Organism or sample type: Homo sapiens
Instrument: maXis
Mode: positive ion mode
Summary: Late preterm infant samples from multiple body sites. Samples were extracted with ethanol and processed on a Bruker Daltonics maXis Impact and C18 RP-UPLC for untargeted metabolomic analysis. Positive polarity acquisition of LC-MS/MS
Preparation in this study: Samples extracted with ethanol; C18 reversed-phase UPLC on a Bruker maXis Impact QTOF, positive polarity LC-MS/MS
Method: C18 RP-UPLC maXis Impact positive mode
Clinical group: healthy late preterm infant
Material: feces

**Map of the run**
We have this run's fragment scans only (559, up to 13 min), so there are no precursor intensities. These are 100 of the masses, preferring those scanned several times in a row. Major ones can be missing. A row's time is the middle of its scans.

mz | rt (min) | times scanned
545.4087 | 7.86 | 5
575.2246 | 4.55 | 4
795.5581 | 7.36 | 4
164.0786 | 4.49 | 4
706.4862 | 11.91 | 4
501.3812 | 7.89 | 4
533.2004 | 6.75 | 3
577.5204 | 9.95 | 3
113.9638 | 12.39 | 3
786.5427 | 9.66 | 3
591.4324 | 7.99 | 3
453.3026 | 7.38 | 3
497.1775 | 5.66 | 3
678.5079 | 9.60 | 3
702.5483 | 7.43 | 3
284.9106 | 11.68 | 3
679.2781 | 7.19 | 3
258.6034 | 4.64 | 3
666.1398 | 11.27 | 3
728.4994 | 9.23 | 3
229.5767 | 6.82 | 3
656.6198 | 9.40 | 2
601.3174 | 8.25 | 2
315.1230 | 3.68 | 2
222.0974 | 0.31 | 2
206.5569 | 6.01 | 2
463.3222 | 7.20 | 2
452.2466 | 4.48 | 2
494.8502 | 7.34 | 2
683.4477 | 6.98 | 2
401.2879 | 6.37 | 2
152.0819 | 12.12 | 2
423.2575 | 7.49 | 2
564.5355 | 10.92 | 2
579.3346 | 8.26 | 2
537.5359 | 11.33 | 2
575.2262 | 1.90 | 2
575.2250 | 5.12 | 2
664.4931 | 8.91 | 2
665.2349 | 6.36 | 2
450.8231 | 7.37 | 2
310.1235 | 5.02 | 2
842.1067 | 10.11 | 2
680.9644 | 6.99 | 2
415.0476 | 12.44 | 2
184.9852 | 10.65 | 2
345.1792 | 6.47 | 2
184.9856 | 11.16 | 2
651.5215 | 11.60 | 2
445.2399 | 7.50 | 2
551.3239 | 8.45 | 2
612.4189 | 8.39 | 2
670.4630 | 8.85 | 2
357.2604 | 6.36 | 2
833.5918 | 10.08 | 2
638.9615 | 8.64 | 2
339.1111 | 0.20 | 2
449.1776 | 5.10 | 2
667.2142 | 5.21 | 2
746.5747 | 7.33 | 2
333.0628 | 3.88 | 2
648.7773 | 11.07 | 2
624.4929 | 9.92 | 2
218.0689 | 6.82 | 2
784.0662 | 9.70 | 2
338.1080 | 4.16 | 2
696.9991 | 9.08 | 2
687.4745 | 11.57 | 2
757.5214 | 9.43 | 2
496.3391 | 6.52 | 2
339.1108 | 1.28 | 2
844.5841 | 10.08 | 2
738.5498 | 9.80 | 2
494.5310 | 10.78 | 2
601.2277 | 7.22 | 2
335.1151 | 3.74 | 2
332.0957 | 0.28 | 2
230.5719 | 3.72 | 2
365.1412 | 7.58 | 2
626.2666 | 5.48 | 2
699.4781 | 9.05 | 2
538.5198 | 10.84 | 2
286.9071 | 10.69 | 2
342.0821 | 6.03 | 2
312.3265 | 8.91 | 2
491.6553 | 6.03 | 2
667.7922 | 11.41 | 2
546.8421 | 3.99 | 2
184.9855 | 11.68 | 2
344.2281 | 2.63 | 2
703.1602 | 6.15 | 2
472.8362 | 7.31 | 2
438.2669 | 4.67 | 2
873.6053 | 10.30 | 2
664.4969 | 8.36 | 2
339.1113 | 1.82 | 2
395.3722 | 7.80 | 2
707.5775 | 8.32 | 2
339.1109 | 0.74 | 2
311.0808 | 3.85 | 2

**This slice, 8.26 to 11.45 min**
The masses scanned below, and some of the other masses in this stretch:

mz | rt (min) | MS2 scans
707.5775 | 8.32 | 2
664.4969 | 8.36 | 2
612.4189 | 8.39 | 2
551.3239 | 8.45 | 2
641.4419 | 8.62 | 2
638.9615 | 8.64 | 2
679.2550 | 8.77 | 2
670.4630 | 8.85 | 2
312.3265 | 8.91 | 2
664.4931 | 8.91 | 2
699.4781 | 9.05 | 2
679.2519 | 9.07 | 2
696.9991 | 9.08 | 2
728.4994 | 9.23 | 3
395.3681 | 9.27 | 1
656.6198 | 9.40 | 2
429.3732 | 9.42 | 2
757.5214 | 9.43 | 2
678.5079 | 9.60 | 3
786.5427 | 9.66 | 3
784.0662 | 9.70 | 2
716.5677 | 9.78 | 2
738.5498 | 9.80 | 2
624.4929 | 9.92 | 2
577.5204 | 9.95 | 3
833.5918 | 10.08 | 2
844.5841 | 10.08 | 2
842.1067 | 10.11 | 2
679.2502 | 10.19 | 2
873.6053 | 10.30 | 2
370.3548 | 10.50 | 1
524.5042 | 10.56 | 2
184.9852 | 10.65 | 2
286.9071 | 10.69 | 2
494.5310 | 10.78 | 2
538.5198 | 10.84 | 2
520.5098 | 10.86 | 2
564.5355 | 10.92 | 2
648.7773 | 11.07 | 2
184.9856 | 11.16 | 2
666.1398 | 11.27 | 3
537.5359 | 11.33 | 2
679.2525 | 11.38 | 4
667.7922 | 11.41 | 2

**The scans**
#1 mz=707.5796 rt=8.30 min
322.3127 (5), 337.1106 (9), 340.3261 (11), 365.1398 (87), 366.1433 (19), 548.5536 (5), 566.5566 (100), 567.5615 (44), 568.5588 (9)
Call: C38H80N2O7P+; most likely C38H79N2O7P as [M+H]+. No structure assigned. Estimated probability 0.86. Likely class: Organic phosphoric acids and derivatives. This scan alone may not settle the call.
Annotated peaks: 322.3127 = C21H40NO+

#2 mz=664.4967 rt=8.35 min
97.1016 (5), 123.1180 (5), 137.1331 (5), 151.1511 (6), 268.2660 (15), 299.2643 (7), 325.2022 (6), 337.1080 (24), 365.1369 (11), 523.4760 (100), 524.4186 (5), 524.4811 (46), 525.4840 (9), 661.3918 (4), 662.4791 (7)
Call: Lipid PE 30:0 (C35H70NO8P, [M+H]+); chains and positions are not fixed. This scan alone may not settle the call. Estimated probability 0.91.
Annotated peaks: 97.1016 = C7H13+; 123.1180 = C9H15+; 137.1331 = C10H17+; 268.2660 = C17H34NO+; 325.2022 = C18H29O5+; 523.4760 = C33H63O4+

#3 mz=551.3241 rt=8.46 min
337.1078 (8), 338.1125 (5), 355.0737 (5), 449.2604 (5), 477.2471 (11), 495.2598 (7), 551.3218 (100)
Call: Best ion formula, uncertain: C33H44FN2O4+. This scan alone may not settle the call. Estimated probability 0.73.
Annotated peaks: 477.2471 = C30H34FO4+ loss of C3H10N2; 495.2598 = C29H36FN2O4+ loss of C4H8; 551.3218 = C33H44FN2O4+ precursor
Chance of each structure for C33H43FN2O4 [M+H]+: Cc1nc2c(cc(C3CCC(C)(C)CC3)n2C)c(-c2cc(F)c3c(c2C)CCCO3)c1C(OC(C)(C)C)C(=O)O: 0.27; none of these: 0.73

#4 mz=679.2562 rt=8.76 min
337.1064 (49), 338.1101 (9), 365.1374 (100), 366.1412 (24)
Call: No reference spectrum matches. Ranked ion formulas (unconfirmed): C31H44NaO15+ 0.11.

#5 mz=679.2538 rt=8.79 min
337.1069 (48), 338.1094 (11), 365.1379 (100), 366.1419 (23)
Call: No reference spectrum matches. Ranked ion formulas (unconfirmed): C40H39O10+ 0.15.

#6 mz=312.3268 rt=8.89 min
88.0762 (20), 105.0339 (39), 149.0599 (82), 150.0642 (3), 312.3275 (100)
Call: Ion formula C20H42NO+; adduct and structure open. This scan alone may not settle the call.

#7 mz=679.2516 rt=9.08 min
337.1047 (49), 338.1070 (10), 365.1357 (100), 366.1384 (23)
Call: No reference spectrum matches. Ranked ion formulas (unconfirmed): C40H39O10+ 0.11.

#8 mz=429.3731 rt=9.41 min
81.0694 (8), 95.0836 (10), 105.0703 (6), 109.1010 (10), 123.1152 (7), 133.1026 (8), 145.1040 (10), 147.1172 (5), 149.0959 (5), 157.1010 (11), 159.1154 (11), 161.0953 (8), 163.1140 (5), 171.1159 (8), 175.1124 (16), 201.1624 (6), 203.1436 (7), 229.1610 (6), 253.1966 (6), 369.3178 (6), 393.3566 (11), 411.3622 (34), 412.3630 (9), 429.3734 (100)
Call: Tentatively CCC(CCC(C)C1CCC2C3C(=O)C=C4CC(O)CCC4(C)C3CCC12C)C(C)C or a related isomer (C29H48O2, [M+H]+). Estimated probability 0.51. Likely class: Steroids and steroid derivatives.
Annotated peaks: 81.0694 = C6H9+; 105.0703 = C8H9+; 109.1010 = C8H13+; 123.1152 = C9H15+; 133.1026 = C10H13+; 147.1172 = C11H15+; 149.0959 = C10H13O+; 157.1010 = C12H13+; 159.1154 = C12H15+; 161.0953 = C11H13O+; 171.1159 = C13H15+; 175.1124 = C12H15O+; 201.1624 = C15H21+; 203.1436 = C14H19O+; 229.1610 = C16H21O+; 369.3178 = C26H41O+ loss of C3H8O; 411.3622 = C29H47O+ loss of H2O; 429.3734 = C29H49O2+ precursor
Chance of each structure for C29H48O2 [M+H]+: CCC(CCC(C)C1CCC2C3C(=O)C=C4CC(O)CCC4(C)C3CCC12C)C(C)C: 0.35; CCC(CCC(C)C1CCC2C3C(C=O)=C4CC(O)CCC4(C)C3CCC12C)C(C)C: 0.07; Stigmastane-3,6-dione, CCC(CCC(C)C1CCC2C3CC(=O)C4CC(=O)CCC4(C)C3CCC12C)C(C)C: 0.05; none of these: 0.53

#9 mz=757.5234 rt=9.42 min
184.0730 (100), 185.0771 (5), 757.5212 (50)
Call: Best ion formula, uncertain: C42H75N2NaO6P+. Another ion of the same compound would help confirm this. Estimated probability 0.84.

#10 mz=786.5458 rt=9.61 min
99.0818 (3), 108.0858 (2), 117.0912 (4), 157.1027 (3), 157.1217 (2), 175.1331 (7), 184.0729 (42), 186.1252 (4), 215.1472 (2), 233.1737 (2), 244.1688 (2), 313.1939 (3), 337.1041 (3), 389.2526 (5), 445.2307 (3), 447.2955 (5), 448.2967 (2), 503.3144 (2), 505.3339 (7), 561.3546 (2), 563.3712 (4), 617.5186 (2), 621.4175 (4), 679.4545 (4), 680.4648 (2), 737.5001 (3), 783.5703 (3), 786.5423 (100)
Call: Best ion formula, uncertain: C44H78NNaO7P+. Another ion of the same compound would help confirm this. Estimated probability 0.78.
Annotated peaks: 99.0818 = C6H11O+; 117.0912 = C6H13O2+; 157.1027 = C12H13+; 157.1217 = C9H17O2+; 175.1331 = C9H19O3+; 186.1252 = C11H17NNa+; 233.1737 = C12H25O4+; 786.5423 = C44H78NNaO7P+ precursor

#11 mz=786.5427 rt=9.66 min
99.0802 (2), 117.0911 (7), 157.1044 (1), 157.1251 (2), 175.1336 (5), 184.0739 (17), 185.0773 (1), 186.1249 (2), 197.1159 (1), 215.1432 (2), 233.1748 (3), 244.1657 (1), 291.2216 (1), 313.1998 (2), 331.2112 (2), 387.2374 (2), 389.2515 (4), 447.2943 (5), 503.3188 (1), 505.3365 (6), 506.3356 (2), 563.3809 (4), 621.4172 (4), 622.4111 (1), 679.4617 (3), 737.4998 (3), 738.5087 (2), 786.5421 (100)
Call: Best ion formula, uncertain: C44H78NNaO7P+. Another ion of the same compound would help confirm this. Estimated probability 0.74.
Annotated peaks: 99.0802 = C6H11O+; 117.0911 = C6H13O2+; 175.1336 = C9H19O3+; 186.1249 = C11H17NNa+; 233.1748 = C12H25O4+; 244.1657 = C14H23NNaO+; 503.3188 = C26H48O7P+; 786.5421 = C44H78NNaO7P+ precursor

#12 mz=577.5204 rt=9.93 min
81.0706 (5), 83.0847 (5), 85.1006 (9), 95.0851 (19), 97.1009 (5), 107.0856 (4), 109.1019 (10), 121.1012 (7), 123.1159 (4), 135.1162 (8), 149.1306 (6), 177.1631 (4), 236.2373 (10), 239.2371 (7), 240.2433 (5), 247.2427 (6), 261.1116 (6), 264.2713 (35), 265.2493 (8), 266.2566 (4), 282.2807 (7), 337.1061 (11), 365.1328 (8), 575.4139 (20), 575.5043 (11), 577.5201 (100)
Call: Ion formula C37H69O4+; adduct and structure open.

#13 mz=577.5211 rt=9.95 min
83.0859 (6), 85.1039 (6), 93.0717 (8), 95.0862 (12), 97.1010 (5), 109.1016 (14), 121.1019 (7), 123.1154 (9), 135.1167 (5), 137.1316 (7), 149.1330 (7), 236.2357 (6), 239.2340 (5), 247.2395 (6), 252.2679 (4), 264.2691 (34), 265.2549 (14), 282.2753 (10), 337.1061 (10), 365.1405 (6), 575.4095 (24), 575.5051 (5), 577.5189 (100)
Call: Ion formula C37H69O4+; adduct and structure open. This scan alone may not settle the call.

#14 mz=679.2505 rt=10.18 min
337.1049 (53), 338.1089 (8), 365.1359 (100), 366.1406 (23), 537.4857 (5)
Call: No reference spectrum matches. Ranked ion formulas (unconfirmed): C40H39O10+ 0.08.

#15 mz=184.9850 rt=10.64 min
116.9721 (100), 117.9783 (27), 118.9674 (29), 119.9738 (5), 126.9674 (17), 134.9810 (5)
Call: Likely inorganic or metal-containing ion. Estimated probability 0.80.

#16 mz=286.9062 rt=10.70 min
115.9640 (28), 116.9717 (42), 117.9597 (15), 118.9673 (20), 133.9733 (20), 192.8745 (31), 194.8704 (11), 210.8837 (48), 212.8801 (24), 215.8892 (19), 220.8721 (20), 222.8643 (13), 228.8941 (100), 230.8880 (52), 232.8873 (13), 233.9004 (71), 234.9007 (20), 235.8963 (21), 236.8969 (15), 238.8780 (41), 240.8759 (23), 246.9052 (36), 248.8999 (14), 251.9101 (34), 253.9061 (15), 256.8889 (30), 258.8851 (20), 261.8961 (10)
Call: Likely inorganic or metal-containing ion. Estimated probability 0.80.

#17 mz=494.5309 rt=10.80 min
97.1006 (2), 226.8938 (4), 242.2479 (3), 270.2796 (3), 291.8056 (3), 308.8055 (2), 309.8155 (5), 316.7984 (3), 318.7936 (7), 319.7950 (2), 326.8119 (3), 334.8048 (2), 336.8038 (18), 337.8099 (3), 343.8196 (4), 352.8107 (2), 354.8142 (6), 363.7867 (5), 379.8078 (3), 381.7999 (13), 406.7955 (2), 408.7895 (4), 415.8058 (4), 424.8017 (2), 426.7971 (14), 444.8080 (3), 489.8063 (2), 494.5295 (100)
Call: Likely inorganic or metal-containing ion. Estimated probability 0.80.

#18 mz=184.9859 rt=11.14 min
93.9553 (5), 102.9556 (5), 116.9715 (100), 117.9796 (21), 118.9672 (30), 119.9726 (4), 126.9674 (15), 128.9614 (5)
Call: Likely inorganic or metal-containing ion. Estimated probability 0.80.

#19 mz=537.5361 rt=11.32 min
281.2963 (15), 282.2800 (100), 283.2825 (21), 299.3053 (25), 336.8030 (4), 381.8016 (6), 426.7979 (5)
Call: Tentatively N-[2-(hexadecanoylamino)ethyl]hexadecanamide, CCCCCCCCCCCCCCCC(=O)NCCNC(=O)CCCCCCCCCCCCCCC or a related isomer (C34H68N2O2, [M+H]+). Estimated probability 0.66. Likely class: Fatty Acyls.
Annotated peaks: 281.2963 = C18H37N2+; 282.2800 = C18H36NO+; 299.3053 = C18H39N2O+

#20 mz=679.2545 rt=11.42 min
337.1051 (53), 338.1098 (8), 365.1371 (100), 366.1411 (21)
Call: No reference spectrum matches. Ranked ion formulas (unconfirmed): C40H39O10+ 0.18.

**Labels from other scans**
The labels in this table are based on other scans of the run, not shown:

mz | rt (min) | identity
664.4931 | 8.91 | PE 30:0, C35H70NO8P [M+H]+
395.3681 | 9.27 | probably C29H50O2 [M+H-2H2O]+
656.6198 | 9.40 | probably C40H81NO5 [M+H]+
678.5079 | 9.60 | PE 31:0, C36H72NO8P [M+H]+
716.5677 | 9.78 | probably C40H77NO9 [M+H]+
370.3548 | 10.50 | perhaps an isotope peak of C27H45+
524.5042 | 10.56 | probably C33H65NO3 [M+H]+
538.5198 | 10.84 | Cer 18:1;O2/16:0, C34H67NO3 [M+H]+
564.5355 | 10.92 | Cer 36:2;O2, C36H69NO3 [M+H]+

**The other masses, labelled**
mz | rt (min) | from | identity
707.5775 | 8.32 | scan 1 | probably C38H79N2O7P [M+H]+
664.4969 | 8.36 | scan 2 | likely PE 30:0, C35H70NO8P [M+H]+
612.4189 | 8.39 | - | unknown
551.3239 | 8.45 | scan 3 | tentatively C33H44FN2O4+
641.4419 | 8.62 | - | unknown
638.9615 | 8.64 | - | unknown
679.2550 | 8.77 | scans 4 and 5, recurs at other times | unknown (perhaps background, or a peak's tail)
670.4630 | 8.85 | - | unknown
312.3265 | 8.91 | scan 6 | probably C20H42NO+
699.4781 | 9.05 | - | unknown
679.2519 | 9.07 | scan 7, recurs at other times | unknown (perhaps background, or a peak's tail)
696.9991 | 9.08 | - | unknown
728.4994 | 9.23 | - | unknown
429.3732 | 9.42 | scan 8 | tentatively CCC(CCC(C)C1CCC2C3C(=O)C=C4CC(O)CCC4(C)C3CCC12C)C(C)C or an isomer, C29H48O2 [M+H]+
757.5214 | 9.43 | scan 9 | tentatively C42H75N2NaO6P+
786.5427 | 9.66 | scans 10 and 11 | tentatively C44H78NNaO7P+
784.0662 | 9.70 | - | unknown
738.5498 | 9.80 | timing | probably [M+Na]+ of the molecule that gives 716.5677 (C40H77NO9)
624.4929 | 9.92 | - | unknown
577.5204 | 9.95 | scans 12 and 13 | probably C37H69O4+
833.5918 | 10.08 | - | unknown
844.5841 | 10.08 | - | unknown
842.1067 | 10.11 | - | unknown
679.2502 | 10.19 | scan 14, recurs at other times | unknown (perhaps background, or a peak's tail)
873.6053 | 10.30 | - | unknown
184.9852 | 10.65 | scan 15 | probably an inorganic or metal-containing ion
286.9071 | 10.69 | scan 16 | probably an inorganic or metal-containing ion
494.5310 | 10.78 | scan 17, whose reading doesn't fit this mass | unknown
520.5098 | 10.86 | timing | probably [M+H-H2O]+ of the molecule that gives 538.5198 (Cer 18:1;O2/16:0)
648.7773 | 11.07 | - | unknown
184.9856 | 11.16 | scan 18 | probably an inorganic or metal-containing ion
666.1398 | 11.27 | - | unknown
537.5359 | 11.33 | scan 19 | tentatively N-[2-(hexadecanoylamino)ethyl]hexadecanamide or an isomer, C34H68N2O2 [M+H]+, usually a lab contaminant
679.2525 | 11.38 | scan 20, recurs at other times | unknown (perhaps background, or a peak's tail)
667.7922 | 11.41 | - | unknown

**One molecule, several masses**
- At 9.78 min, 2 masses probably come from one molecule, C40H77NO9: 716.5677 [M+H]+ and 738.5498 [M+Na]+.
- At 10.84 min, 2 masses probably come from one molecule, Cer 18:1;O2/16:0 (C34H67NO3): 538.5198 [M+H]+ and 520.5098 [M+H-H2O]+.